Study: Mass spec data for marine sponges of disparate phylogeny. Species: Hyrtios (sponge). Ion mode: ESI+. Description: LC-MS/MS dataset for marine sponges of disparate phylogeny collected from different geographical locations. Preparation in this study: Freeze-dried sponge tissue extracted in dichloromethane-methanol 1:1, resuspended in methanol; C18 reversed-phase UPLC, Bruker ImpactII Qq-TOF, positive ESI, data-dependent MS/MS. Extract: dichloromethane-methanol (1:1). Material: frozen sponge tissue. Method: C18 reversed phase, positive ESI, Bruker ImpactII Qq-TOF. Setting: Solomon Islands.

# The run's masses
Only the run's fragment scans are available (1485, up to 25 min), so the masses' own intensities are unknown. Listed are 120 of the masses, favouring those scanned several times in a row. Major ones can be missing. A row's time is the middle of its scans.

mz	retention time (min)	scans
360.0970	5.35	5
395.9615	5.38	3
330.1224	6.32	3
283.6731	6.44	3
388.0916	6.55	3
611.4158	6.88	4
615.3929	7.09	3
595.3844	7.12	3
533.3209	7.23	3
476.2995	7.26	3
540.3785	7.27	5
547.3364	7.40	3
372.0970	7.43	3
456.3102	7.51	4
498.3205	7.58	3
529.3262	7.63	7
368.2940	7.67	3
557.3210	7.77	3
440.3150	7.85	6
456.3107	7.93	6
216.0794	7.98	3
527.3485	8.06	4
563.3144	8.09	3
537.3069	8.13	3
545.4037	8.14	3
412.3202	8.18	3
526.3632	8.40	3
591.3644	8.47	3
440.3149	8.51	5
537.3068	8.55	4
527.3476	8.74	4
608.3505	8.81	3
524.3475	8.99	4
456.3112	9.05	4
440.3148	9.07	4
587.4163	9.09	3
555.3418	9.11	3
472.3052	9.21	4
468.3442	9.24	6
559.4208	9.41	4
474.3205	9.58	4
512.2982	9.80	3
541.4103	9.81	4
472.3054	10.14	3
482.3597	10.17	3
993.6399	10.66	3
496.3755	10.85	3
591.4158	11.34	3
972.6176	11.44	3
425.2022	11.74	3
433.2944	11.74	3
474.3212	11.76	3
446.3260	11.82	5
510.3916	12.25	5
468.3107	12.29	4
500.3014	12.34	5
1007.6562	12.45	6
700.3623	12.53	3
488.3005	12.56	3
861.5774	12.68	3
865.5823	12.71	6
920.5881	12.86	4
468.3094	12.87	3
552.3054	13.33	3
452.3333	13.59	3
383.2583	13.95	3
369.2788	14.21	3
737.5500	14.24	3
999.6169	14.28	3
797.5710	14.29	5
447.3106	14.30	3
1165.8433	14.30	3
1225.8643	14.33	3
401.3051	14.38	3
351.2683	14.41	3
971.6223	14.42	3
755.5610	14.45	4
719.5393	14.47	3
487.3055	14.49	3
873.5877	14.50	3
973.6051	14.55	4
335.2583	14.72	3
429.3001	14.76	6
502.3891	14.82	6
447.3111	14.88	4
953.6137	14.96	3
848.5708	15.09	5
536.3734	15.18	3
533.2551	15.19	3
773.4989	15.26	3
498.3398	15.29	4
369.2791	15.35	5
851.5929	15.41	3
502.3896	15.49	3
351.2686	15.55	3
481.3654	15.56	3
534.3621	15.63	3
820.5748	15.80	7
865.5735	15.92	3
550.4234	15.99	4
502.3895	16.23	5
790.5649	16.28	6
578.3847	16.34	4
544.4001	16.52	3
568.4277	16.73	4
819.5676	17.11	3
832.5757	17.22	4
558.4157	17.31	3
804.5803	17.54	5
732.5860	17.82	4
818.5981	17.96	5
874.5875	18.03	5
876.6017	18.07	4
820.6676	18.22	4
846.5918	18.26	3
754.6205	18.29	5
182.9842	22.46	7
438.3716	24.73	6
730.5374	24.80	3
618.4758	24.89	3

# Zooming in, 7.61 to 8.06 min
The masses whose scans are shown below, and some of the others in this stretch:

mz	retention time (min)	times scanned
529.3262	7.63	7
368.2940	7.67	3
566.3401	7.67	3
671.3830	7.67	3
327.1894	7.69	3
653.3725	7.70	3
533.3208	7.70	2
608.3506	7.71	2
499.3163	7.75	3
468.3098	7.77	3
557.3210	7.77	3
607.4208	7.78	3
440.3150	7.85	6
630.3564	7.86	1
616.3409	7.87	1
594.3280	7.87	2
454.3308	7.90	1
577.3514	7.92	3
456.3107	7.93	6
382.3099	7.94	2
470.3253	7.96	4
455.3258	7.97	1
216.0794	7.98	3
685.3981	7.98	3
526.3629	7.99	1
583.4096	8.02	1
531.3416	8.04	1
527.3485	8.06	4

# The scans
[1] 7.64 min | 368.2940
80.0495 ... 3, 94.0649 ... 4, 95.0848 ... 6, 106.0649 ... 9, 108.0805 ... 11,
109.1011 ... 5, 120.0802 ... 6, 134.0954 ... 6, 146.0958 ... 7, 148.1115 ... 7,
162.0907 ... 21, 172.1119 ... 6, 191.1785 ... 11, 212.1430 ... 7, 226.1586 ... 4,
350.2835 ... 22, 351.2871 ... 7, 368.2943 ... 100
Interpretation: Fragment formulas: 350.2835 C25H36N+, 162.0907 C10H12NO+, 108.0805 C7H10N+. Ion C25H38NO+, likely [M+H]+ of C25H37NO; structure open.
Chance of each structure for C25H37NO [M+H]+:
- CC1(C)CCCC2(C)C1CCC1(C)C3CCc4c[nH]cc4C3(C)C(=O)CC21 (in silico) 13%
- something else 87%

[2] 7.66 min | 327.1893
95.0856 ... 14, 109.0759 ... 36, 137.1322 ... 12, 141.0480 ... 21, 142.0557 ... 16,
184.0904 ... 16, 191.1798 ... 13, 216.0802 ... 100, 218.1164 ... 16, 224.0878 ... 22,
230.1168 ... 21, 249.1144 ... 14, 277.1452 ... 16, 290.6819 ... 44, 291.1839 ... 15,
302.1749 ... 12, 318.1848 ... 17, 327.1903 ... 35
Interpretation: Small ions: 137.1322 C10H17+, 109.0759 C6H9N2+, 95.0856 C7H11+.

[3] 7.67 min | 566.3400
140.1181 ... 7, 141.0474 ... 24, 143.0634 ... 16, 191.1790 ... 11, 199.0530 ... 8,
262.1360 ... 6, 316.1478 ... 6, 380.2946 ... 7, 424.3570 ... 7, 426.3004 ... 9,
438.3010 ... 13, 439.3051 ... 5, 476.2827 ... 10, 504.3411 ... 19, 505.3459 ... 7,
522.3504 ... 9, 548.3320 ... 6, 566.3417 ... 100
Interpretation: Losses from the precursor: H2O to 548.3320, CO2 to 522.3504.

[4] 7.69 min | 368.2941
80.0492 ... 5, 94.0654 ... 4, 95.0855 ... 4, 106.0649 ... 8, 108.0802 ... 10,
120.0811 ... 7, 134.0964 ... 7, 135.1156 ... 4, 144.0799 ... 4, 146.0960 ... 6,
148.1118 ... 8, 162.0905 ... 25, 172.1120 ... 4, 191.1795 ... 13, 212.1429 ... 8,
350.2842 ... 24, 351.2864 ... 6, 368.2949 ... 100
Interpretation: Assigned ions: 350.2842 C25H36N+, 162.0905 C10H12NO+. Ion C25H38NO+, likely [M+H]+ of C25H37NO; structure open.
Chance of each structure for C25H37NO [M+H]+:
- CC1(C)CCCC2(C)C1CCC1(C)C3CCc4c[nH]cc4C3(C)C(=O)CC21 (in silico) 13%
- something else 87%

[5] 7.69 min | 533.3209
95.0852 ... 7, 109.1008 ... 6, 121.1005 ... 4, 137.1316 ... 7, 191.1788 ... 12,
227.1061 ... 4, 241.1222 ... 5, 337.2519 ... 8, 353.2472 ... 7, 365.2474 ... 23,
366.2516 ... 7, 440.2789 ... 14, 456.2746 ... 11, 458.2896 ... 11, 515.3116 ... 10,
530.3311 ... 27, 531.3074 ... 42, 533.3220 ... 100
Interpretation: Losses from the precursor: H2O to 515.3116, C2H5NO2 to 458.2896. Small ions: 109.1008 C8H13+, 95.0852 C7H11+.

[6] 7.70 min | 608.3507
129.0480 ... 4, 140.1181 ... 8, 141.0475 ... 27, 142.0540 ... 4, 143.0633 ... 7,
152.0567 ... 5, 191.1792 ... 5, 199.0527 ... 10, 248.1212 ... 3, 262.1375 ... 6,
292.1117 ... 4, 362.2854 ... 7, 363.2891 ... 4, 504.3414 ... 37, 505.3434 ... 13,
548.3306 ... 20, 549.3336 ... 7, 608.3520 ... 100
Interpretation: Losses from the precursor: C2H4O2 to 548.3306.

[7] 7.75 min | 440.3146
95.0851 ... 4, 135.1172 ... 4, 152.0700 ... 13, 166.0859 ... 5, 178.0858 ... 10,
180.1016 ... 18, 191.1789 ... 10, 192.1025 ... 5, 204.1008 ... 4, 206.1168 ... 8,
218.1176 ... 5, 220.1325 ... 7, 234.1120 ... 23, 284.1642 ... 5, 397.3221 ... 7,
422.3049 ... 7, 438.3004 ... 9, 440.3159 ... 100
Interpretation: The ion is C28H42NO3+.

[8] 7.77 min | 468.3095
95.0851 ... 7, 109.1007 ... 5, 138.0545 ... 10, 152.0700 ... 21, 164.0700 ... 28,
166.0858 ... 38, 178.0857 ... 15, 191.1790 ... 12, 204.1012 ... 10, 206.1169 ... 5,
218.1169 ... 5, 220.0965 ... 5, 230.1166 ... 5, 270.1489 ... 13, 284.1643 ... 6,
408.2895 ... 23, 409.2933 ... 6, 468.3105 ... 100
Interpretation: Losses from the precursor: C2H4O2 to 408.2895. Assigned product ions: 408.2895 C27H38NO2+, 270.1489 C17H20NO2+, 178.0857 C10H12NO2+, 166.0858 C9H12NO2+, 164.0700 C9H10NO2+, 152.0700 C8H10NO2+. Ion C29H42NO4+, likely [M+H]+ of C29H41NO4; structure open.

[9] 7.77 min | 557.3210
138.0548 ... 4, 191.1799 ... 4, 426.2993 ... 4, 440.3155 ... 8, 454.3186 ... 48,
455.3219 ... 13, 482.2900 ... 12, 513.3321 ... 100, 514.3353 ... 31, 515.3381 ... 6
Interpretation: Losses from the precursor: CO2 to 513.3321, C2H5NO2 to 482.2900.

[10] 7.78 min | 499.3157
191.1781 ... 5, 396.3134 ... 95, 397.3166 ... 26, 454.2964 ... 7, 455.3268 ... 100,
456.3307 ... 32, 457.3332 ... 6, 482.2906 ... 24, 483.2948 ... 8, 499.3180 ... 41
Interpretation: Losses from the precursor: NH3 to 482.2906, CO2 to 455.3268.

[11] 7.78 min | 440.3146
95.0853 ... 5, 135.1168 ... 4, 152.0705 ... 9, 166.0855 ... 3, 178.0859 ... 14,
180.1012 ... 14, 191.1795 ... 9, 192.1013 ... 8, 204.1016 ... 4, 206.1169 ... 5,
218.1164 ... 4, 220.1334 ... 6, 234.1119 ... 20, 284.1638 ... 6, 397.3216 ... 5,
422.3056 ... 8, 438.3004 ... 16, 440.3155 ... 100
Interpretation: Peaks explained: 422.3056 C28H40NO2+, 234.1119 C13H16NO3+, 192.1013 C11H14NO2+, 180.1012 C10H14NO2+, 178.0859 C10H12NO2+, 152.0705 C8H10NO2+. The ion is C28H42NO3+.

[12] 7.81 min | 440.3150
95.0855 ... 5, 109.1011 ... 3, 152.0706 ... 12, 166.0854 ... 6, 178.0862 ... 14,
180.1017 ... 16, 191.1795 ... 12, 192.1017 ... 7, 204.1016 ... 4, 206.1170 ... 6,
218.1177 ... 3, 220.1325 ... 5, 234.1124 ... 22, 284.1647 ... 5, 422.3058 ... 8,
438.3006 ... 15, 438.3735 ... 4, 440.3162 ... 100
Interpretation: Peaks explained: 234.1124 C13H16NO3+, 180.1017 C10H14NO2+. The ion is C28H42NO3+.

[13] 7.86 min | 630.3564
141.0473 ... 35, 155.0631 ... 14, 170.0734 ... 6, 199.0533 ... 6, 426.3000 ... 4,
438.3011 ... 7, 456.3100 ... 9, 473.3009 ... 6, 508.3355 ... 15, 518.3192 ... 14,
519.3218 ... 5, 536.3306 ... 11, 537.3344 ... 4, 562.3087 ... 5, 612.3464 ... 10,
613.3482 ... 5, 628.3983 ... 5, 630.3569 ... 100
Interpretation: Losses from the precursor: H2O to 612.3464. Ranked ion formulas (unconfirmed): C35H53NO7P+, score 0.34.

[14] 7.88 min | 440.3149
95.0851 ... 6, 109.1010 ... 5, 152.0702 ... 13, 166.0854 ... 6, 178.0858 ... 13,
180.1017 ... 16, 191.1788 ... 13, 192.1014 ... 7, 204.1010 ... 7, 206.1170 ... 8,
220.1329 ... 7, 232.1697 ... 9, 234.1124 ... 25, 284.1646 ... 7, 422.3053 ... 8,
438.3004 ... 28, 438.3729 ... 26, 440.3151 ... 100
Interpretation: Losses from the precursor: H2O to 422.3053. Assigned ions: 234.1124 C13H16NO3+, 180.1017 C10H14NO2+, 178.0858 C10H12NO2+. Best ion formula, uncertain: C28H42NO3+.

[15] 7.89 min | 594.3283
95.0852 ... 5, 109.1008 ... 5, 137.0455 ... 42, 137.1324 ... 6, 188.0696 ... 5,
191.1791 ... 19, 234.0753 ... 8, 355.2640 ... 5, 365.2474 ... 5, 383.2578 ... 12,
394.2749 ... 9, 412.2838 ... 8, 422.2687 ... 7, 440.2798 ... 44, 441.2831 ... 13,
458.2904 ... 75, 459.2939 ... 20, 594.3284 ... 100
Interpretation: Ranked ion formulas (unconfirmed): C31H48NO10+, score 0.70. Assuming C31H48NO10+: assigned product ions: 458.2904 C27H40NO5+, 440.2798 C27H38NO4+.

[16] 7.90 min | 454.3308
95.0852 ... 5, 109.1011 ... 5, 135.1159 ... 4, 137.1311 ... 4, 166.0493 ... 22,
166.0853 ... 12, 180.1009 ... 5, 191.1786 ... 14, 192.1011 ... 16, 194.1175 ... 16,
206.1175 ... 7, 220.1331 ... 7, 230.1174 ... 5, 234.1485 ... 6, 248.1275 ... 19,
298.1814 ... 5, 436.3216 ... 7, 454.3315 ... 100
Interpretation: Losses from the precursor: H2O to 436.3216. Ranked ion formulas (unconfirmed): C29H44NO3+, score 0.87. Assuming C29H44NO3+: assigned product ions: 248.1275 C14H18NO3+, 166.0493 C8H8NO3+.

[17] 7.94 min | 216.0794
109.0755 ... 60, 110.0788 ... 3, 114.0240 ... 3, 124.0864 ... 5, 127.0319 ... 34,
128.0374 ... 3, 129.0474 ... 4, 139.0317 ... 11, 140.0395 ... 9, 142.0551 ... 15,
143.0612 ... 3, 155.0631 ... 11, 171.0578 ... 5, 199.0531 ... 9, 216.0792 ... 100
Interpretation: Fragment formulas: 199.0531 C8H11N2O2S+, 171.0578 C7H11N2OS+, 155.0631 C7H11N2S+, 139.0317 C6H7N2S+, 127.0319 C5H7N2S+, 109.0755 C6H9N2+. Best ion formula, uncertain: C8H14N3O2S+. Class: Carboxylic acids and derivatives.

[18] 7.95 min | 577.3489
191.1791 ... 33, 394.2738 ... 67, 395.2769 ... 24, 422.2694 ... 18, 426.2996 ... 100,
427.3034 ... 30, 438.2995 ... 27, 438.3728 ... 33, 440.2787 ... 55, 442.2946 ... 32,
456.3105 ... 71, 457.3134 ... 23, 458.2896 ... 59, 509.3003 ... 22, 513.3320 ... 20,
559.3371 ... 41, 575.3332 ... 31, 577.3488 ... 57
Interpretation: Losses from the precursor: H2O to 559.3371, CH2O2 + H2O to 513.3320. Ranked ion formulas (unconfirmed): C31H49N2O8+, score 0.48.

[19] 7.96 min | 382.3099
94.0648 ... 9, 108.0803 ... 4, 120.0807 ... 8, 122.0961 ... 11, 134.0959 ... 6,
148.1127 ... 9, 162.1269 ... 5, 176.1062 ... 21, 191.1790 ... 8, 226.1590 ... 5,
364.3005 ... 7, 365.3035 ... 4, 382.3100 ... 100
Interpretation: Assigned ions: 176.1062 C11H14NO+, 122.0961 C8H12N+. The ion is C26H40NO+. Class: Prenol lipids.

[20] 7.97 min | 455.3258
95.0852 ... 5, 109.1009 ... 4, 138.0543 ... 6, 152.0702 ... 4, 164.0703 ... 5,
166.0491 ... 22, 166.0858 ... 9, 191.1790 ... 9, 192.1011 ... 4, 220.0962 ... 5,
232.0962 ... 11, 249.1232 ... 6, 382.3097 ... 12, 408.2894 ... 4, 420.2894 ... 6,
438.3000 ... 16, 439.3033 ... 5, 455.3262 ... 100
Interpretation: Losses from the precursor: NH3 to 438.3000, H2O + NH3 to 420.2894. Fragment formulas: 438.3000 C28H40NO3+, 382.3097 C26H40NO+, 232.0962 C13H14NO3+, 166.0858 C9H12NO2+, 166.0491 C8H8NO3+, 138.0543 C7H8NO2+. Ion C28H43N2O3+, likely [M+H]+ of C28H42N2O3; structure open.

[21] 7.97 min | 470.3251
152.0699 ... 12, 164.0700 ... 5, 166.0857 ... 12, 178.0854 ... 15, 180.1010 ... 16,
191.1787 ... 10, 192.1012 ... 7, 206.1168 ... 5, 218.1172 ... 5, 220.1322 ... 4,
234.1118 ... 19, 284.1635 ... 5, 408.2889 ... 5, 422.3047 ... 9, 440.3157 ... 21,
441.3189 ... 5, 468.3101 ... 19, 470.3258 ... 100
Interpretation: Losses from the precursor: CH2O to 440.3157. Best ion formula, uncertain: C29H44NO4+.

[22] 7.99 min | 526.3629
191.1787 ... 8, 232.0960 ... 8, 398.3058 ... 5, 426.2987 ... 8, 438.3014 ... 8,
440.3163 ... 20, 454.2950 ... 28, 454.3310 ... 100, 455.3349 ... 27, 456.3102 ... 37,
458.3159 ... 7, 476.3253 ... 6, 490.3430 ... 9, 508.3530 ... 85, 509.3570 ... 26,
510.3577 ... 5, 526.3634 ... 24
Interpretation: Losses from the precursor: H2O to 508.3530. Ranked ion formulas (unconfirmed): C31H48N3O4+, score 0.68. Top candidate: [M+H]+ of C31H47N3O4. Assuming C31H48N3O4+: fragments: 508.3530 C31H46N3O3+, 454.3310 C29H44NO3+.

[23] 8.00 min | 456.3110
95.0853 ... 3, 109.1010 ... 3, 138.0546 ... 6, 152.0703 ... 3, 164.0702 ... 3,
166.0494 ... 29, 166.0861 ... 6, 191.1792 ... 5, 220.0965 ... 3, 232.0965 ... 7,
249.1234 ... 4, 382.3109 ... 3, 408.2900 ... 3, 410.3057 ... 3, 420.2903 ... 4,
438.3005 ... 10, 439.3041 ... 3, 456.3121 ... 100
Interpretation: The ion is C28H42NO4+.

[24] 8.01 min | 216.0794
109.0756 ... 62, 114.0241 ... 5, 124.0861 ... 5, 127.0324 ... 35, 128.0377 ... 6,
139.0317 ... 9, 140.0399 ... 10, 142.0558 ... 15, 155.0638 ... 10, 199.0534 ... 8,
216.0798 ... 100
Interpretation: Assigned product ions: 155.0638 C7H11N2S+, 139.0317 C6H7N2S+, 127.0324 C5H7N2S+, 109.0756 C6H9N2+. Best ion formula, uncertain: C8H14N3O2S+. Class: Carboxylic acids and derivatives.

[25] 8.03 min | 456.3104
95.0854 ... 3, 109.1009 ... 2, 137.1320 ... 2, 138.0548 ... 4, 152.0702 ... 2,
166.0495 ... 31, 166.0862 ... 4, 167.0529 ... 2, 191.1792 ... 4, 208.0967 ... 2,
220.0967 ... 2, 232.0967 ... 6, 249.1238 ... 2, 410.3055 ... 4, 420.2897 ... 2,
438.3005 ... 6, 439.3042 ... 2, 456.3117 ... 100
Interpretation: Fragments: 438.3005 C28H40NO3+, 410.3055 C27H40NO2+, 232.0967 C13H14NO3+, 166.0862 C9H12NO2+, 166.0495 C8H8NO3+, 138.0548 C7H8NO2+. The ion is C28H42NO4+.

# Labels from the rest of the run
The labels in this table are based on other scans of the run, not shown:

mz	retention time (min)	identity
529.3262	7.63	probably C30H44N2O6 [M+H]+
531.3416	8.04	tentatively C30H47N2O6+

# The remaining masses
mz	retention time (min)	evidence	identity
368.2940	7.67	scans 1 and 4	probably C25H37NO [M+H]+
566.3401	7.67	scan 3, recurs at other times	unlabelled (perhaps background, or a peak's tail)
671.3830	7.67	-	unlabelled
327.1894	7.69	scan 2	unlabelled
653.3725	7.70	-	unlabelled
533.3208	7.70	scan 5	unlabelled
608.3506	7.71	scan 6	unlabelled
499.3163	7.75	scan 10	unlabelled
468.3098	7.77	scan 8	probably C29H41NO4 [M+H]+
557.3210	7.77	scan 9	unlabelled
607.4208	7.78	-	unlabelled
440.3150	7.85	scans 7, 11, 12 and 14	C28H42NO3+
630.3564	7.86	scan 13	unlabelled
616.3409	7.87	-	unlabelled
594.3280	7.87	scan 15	unlabelled
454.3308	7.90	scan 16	unlabelled
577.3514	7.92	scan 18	unlabelled
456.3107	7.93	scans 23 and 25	C28H42NO4+
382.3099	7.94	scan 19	C26H40NO+
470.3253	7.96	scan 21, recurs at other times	tentatively C29H44NO4+ (perhaps background, or a peak's tail)
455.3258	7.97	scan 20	probably C28H42N2O3 [M+H]+
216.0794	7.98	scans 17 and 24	tentatively C8H14N3O2S+
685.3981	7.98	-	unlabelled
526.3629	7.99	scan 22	unlabelled
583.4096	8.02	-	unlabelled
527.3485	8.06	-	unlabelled